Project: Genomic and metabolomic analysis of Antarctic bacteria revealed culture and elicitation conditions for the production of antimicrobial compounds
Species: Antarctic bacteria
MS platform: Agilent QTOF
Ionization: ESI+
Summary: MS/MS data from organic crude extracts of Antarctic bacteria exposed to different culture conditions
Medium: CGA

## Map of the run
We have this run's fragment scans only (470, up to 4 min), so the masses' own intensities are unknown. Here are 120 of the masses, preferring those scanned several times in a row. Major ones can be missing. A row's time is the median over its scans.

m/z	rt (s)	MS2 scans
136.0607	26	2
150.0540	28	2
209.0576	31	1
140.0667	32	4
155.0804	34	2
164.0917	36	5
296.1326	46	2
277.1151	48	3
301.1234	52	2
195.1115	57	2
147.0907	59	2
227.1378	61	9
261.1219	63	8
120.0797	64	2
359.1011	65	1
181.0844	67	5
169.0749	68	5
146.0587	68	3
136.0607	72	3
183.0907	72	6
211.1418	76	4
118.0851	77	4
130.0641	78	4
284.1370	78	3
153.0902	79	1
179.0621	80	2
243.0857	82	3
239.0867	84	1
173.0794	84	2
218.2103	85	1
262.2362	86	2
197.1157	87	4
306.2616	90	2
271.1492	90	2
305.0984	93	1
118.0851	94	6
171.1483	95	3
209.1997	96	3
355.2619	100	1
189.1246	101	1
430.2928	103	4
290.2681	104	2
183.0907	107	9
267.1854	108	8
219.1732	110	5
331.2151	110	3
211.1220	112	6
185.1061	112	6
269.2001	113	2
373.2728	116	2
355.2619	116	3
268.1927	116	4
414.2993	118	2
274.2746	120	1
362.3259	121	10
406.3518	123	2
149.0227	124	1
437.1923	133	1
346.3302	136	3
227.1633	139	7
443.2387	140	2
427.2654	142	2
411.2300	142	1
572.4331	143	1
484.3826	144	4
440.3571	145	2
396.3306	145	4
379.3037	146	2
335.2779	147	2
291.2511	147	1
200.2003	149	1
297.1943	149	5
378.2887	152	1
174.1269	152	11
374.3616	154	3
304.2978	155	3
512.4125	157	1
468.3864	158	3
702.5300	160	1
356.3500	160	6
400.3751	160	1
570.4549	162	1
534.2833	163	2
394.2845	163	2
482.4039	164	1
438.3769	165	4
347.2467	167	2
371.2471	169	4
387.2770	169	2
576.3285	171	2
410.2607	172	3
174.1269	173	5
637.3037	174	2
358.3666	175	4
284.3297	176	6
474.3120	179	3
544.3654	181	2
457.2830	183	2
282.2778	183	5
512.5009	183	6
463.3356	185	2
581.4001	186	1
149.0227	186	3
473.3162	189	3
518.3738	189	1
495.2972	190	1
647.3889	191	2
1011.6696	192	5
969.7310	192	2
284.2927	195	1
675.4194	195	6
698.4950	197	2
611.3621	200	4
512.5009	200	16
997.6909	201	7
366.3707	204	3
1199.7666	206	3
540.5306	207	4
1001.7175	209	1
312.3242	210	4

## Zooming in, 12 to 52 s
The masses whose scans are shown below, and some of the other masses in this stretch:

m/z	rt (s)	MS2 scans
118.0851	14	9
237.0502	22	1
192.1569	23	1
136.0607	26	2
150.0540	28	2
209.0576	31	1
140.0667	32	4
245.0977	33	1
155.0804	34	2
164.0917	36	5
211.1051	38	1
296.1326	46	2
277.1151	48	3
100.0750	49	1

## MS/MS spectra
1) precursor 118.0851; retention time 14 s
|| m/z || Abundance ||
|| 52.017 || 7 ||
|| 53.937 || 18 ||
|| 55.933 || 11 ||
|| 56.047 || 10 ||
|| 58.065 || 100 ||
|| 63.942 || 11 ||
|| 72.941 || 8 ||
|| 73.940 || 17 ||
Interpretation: Composition C5H12NO2+; not identified further. This scan alone may not settle the call.
Peak assignments: 52.017 C3H2N+; 58.065 C3H8N+ (C2H4O2 lost)

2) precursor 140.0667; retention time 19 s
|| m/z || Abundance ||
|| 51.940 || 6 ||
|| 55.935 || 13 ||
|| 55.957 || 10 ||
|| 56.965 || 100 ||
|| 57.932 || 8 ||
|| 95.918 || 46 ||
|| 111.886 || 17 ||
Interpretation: Tentative composition C5H11NNaO2+. Another ion of the same compound would help confirm this. Some main peaks are unassigned, so the spectrum may be mixed.

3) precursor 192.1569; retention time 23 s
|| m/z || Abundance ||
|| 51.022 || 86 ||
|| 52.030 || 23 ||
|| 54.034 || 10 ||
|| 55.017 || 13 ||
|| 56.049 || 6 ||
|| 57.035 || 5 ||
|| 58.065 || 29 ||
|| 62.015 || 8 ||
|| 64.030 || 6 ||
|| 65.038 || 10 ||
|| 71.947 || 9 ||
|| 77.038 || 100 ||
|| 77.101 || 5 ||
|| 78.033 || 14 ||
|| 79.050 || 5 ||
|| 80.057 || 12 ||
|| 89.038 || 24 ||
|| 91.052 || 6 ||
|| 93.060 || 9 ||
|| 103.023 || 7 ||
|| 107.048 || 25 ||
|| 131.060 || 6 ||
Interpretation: Tentative composition C9H22NO3+. This scan alone may not settle the call.
Chance of each structure for C9H21NO3 [M+H]+: 0.12 Triisopropanolamine, CC(O)CN(CC(C)O)CC(C)O; 0.88 other
Peak assignments: 51.022 C4H3+; 54.034 C3H4N+; 55.017 C3H3O+; 56.049 C3H6N+; 58.065 C3H8N+ (C6H14O3 lost); 65.038 C5H5+; 77.038 C6H5+; 91.052 C7H7+

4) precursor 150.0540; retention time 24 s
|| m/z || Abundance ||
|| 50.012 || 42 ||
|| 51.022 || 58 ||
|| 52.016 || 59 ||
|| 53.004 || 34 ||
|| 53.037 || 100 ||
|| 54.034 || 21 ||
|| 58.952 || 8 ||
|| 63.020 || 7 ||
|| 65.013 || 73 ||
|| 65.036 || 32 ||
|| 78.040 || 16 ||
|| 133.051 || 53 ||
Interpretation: Likely formula C8H7NO2 ([M+H]+, ion C8H8NO2+). Some main peaks are unassigned, so the spectrum may be mixed.

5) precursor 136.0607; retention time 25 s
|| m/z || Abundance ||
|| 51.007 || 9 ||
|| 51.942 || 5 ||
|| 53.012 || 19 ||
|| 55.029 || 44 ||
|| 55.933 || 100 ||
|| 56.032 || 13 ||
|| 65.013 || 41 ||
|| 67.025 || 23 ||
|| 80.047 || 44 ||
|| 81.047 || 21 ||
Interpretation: Composition C5H6N5+; not identified further. This scan alone may not settle the call. Some main peaks are unassigned, so the spectrum may be mixed.

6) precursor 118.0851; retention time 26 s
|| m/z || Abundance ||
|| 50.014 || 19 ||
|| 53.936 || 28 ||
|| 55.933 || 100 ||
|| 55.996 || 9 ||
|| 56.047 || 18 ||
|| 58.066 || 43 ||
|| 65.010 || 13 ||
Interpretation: Composition C5H12NO2+; not identified further. This scan alone may not settle the call. Some main peaks are unassigned, so the spectrum may be mixed.

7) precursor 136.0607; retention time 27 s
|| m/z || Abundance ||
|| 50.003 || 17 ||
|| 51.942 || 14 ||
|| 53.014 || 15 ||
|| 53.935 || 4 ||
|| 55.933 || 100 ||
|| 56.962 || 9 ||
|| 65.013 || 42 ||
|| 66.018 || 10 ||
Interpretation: Tentative composition C5H6N5+. Some main peaks are unassigned, so the spectrum may be mixed.

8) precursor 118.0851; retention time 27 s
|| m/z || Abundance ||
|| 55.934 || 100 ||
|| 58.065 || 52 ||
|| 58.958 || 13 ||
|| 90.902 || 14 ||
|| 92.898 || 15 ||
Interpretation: Composition C5H12NO2+; not identified further. Some main peaks are unassigned, so the spectrum may be mixed.

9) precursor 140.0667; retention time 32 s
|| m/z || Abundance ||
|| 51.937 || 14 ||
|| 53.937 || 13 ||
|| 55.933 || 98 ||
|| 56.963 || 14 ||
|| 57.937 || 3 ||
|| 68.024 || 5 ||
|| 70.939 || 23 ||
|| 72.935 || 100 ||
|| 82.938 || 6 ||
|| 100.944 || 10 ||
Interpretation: Tentative composition C5H11NNaO2+. Another ion of the same compound would help confirm this. Some main peaks are unassigned, so the spectrum may be mixed.

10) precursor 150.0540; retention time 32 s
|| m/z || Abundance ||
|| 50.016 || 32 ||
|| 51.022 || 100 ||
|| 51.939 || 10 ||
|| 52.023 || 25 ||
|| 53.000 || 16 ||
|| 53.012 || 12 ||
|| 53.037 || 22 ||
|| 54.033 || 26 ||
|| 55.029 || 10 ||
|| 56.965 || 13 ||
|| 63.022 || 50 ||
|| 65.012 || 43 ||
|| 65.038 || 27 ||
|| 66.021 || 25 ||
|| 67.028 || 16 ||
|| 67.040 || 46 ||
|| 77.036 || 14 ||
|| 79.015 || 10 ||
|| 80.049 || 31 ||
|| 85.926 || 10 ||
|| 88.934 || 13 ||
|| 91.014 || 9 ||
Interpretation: Likely formula C8H7NO2 ([M+H]+, ion C8H8NO2+).
Peak assignments: 51.022 C4H3+ (C4H5NO2 lost); 53.037 C4H5+ (C4H3NO2 lost); 54.033 C3H4N+ (C5H4O2 lost); 63.022 C5H3+ (C3H5NO2 lost); 65.038 C5H5+ (C3H3NO2 lost); 80.049 C5H6N+ (C3H2O2 lost)

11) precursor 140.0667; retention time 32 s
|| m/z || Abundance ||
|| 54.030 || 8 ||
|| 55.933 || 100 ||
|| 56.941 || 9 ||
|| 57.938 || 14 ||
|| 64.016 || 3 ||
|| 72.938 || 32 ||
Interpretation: Reads as inorganic or metal-containing ion.

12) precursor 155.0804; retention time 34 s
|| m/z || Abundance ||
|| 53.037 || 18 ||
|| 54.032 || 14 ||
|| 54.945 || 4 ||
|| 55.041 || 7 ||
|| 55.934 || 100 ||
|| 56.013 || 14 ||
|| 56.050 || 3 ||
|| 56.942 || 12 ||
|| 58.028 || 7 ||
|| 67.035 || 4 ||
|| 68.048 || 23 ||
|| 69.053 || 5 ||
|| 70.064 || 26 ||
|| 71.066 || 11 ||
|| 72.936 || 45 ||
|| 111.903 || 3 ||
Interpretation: Composition C7H11N2O2+; not identified further. This scan alone may not settle the call. Some main peaks are unassigned, so the spectrum may be mixed.

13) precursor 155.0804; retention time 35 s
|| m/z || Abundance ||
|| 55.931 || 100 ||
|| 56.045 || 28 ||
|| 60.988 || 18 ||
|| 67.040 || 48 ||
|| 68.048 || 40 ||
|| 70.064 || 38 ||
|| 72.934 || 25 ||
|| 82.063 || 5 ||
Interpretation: Likely formula C7H10N2O2 ([M+H]+, ion C7H11N2O2+). Some main peaks are unassigned, so the spectrum may be mixed.

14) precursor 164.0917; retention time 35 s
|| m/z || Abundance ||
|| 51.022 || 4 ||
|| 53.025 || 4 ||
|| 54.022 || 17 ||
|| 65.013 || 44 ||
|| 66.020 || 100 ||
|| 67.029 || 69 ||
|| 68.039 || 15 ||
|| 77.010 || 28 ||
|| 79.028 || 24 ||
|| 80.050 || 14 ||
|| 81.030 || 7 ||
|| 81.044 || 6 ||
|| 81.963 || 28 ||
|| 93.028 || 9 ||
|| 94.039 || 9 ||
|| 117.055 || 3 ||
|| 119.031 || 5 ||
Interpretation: [M+H]+ of C7H9N5, probably 6-dimethylaminopurine, CN(C)c1ncnc2nc[nH]c12.
Chance of each structure for C7H9N5 [M+H]+: 0.84 6-dimethylaminopurine, CN(C)c1ncnc2nc[nH]c12; 0.16 other
Peak assignments: 65.013 C3HN2+ (C4H9N3 lost); 67.029 C3H3N2+ (C4H7N3 lost); 79.028 C4H3N2+ (C3H7N3 lost); 80.050 C5H6N+ (C2H4N4 lost); 81.044 C4H5N2+ (C3H5N3 lost); 94.039 C4H4N3+ (C3H6N2 lost)

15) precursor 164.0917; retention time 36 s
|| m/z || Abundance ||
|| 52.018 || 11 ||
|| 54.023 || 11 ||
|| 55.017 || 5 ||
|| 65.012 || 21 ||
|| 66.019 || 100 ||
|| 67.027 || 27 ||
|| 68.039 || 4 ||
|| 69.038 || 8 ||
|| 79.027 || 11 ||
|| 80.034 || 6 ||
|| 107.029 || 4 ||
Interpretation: Composition C7H10N5+; not identified further. This scan alone may not settle the call. Some main peaks are unassigned, so the spectrum may be mixed.

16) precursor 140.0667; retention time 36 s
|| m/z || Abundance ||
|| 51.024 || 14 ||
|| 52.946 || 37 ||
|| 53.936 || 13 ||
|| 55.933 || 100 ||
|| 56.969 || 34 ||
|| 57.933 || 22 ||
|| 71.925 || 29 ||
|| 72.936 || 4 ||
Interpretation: Composition C5H11NNaO2+; not identified further. Another ion of the same compound would help confirm this. Some main peaks are unassigned, so the spectrum may be mixed.

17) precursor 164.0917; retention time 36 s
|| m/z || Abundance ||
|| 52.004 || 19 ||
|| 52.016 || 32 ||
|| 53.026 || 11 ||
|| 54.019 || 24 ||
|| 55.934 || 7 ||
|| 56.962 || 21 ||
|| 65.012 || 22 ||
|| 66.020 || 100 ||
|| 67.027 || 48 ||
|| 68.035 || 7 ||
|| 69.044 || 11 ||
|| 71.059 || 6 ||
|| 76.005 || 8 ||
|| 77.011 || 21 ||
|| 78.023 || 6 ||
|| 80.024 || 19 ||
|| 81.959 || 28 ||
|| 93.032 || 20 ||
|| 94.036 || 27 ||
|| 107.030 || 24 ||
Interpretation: Likely formula C7H9N5 ([M+H]+, ion C7H10N5+).
Chance of each structure for C7H9N5 [M+H]+: 0.39 6-dimethylaminopurine, CN(C)c1ncnc2nc[nH]c12; 0.61 other
Peak assignments: 65.012 C3HN2+ (C4H9N3 lost); 67.027 C3H3N2+ (C4H7N3 lost); 69.044 C3H5N2+ (C4H5N3 lost); 71.059 C3H7N2+ (C4H3N3 lost); 80.024 C3H2N3+ (C4H8N2 lost)

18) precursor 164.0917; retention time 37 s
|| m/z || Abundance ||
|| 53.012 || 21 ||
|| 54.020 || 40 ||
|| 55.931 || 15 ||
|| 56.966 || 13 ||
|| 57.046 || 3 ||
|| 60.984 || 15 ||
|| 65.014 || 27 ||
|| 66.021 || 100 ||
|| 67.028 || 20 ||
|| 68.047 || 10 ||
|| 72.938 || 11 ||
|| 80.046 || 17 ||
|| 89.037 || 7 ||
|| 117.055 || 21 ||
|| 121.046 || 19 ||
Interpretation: Tentative composition C7H10N5+.
Chance of each structure: 0.39 6-dimethylaminopurine, CN(C)c1ncnc2nc[nH]c12 as [M+H]+; 0.10 3,9-dimethyladenine, Cn1cnc2c(N)nc[n+](C)c21 as [M]+; 0.51 other
Peak assignments: 53.012 C2HN2+ (C5H9N3 lost); 65.014 C3HN2+ (C4H9N3 lost); 67.028 C3H3N2+ (C4H7N3 lost)

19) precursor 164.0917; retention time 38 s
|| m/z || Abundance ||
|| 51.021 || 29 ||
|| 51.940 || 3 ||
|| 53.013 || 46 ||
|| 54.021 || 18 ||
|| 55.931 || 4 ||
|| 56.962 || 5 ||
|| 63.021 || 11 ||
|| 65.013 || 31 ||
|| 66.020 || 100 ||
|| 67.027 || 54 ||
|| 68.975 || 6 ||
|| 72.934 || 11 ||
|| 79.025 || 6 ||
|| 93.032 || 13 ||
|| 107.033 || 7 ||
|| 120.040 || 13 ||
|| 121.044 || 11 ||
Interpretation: [M+H]+ of C7H9N5, probably 6-dimethylaminopurine, CN(C)c1ncnc2nc[nH]c12.
Chance of each structure for C7H9N5 [M+H]+: 0.83 6-dimethylaminopurine, CN(C)c1ncnc2nc[nH]c12; 0.17 other
Peak assignments: 51.021 C4H3+ (C3H7N5 lost); 53.013 C2HN2+ (C5H9N3 lost); 65.013 C3HN2+ (C4H9N3 lost)

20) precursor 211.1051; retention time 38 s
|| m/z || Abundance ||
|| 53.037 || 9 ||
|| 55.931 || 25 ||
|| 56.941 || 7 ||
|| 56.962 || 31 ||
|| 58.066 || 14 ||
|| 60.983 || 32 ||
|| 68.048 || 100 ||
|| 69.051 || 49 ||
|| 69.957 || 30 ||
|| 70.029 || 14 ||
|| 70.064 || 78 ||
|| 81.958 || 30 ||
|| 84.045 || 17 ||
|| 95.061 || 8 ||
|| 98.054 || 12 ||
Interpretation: Tentative composition C10H15N2O3+. This scan alone may not settle the call.
Peak assignments: 53.037 C4H5+ (C6H10N2O3 lost); 58.066 C3H8N+ (C7H7NO3 lost); 68.048 C4H6N+ (C6H9NO3 lost); 70.029 C3H4NO+ (C7H11NO2 lost); 70.064 C4H8N+ (C6H7NO3 lost); 84.045 C4H6NO+ (C6H9NO2 lost); 95.061 C5H7N2+ (C5H8O3 lost)

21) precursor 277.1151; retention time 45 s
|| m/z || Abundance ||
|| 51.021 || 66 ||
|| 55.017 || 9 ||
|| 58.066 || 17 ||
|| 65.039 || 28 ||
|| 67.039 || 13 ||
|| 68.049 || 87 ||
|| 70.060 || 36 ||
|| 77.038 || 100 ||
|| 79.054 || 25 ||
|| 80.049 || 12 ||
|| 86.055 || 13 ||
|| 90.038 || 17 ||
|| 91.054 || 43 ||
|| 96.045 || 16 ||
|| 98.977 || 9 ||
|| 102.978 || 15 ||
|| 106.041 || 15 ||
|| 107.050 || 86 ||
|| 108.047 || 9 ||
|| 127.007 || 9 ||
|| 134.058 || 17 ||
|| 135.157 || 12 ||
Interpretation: [M+H]+ of C14H16N2O4; a weak lead is cyclo(3-Hydroxy-Pro-Tyr), O=C1NC(Cc2ccc(O)cc2)C(=O)N2CC(O)CC12 or something close to it. Class: Carboxylic acids and derivatives.
Peak assignments: 51.021 C4H3+; 55.017 C3H3O+; 58.066 C3H8N+; 65.039 C5H5+; 68.049 C4H6N+; 77.038 C6H5+; 79.054 C6H7+ (C8H10N2O4 lost); 80.049 C5H6N+ (C9H11NO4 lost); 91.054 C7H7+ (C7H10N2O4 lost); 96.045 C5H6NO+ (C9H11NO3 lost); 107.050 C7H7O+ (C7H10N2O3 lost); 134.058 C8H8NO+ (C6H9NO3 lost)

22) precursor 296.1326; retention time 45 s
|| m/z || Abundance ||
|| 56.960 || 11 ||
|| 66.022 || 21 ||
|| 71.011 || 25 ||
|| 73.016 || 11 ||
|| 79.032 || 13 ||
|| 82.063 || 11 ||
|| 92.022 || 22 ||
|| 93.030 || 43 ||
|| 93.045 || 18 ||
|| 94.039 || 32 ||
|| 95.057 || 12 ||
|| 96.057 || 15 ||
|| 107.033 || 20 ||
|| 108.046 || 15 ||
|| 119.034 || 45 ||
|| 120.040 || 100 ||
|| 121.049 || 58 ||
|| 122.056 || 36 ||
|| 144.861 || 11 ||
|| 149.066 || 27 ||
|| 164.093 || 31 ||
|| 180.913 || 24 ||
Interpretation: [M+H]+ of C12H17N5O4, probably N6,N6-Dimethyladenosine, CN(C)c1ncnc2c1ncn2C1OC(CO)C(O)C1O.
Chance of each structure for C12H17N5O4 [M+H]+: 0.79 N6,N6-Dimethyladenosine, CN(C)c1ncnc2c1ncn2C1OC(CO)C(O)C1O; 0.21 other
Peak assignments: 82.063 C5H8N+; 92.022 C4H2N3+; 93.045 C5H5N2+; 94.039 C4H4N3+; 107.033 C3H7O4+ (C9H11N5 lost); 108.046 C6H6NO+ (C6H12N4O3 lost); 164.093 C7H10N5+ from *n1cnc2c(N(C)C)ncnc21

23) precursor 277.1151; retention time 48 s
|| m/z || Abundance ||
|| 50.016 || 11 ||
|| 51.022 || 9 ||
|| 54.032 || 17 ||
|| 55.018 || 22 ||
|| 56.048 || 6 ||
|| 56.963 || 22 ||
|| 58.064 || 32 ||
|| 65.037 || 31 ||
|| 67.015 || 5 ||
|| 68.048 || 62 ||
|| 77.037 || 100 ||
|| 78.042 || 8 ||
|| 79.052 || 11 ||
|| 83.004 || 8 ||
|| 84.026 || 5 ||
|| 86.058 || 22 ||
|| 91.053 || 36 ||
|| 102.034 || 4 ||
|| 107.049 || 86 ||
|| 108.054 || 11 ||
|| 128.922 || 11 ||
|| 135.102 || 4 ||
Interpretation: [M+H]+ of C14H16N2O4; a weak lead is cyclo(3-Hydroxy-Pro-Tyr), O=C1NC(Cc2ccc(O)cc2)C(=O)N2CC(O)CC12 or something close to it.
Peak assignments: 51.022 C4H3+; 55.018 C3H3O+; 56.048 C3H6N+; 58.064 C3H8N+; 65.037 C5H5+; 68.048 C4H6N+; 77.037 C6H5+; 86.058 C4H8NO+ (C10H9NO3 lost); 91.053 C7H7+ (C7H10N2O4 lost); 102.034 C7H4N+ (C7H13NO4 lost); 107.049 C7H7O+ (C7H10N2O3 lost)

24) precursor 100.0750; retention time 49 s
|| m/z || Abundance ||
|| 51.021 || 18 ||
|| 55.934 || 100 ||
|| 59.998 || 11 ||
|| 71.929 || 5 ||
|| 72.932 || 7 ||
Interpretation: Composition C5H10NO+; not identified further. This scan alone may not settle the call. Some main peaks are unassigned, so the spectrum may be mixed.

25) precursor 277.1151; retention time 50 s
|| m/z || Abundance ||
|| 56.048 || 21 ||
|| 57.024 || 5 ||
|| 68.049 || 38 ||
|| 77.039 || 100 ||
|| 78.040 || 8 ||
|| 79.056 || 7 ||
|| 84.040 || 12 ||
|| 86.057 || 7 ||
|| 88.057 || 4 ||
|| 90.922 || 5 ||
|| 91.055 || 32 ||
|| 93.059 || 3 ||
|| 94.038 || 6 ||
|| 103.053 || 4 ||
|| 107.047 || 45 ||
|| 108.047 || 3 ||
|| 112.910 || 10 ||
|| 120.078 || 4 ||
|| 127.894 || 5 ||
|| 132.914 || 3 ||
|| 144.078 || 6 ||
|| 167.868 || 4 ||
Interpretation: [M+H]+ of C14H16N2O4; a weak lead is cyclo(3-Hydroxy-Pro-Tyr), O=C1NC(Cc2ccc(O)cc2)C(=O)N2CC(O)CC12 or something close to it. Class: Carboxylic acids and derivatives.
Peak assignments: 56.048 C3H6N+; 68.049 C4H6N+; 77.039 C6H5+; 91.055 C7H7+ (C7H10N2O4 lost); 103.053 C8H7+ (C6H10N2O4 lost); 107.047 C7H7O+ (C7H10N2O3 lost)

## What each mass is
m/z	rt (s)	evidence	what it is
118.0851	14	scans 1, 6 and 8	probably C5H12NO2+
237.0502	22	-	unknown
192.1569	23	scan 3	tentatively C9H22NO3+
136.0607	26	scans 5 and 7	probably C5H6N5+ (the spectrum may be mixed)
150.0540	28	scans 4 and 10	probably C8H7NO2 [M+H]+ (the spectrum may be mixed)
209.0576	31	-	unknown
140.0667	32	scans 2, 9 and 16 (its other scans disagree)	tentatively C5H11NNaO2+ (the spectrum may be mixed)
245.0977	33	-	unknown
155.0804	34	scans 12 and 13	probably C7H10N2O2 [M+H]+ (the spectrum may be mixed)
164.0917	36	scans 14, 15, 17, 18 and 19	likely 6-dimethylaminopurine, C7H9N5 [M+H]+
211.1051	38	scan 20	tentatively C10H15N2O3+
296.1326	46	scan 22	likely N6,N6-Dimethyladenosine, C12H17N5O4 [M+H]+
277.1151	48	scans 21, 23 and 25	tentatively cyclo(3-Hydroxy-Pro-Tyr) or an isomer, C14H16N2O4 [M+H]+
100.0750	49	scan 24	probably C5H10NO+ (the spectrum may be mixed)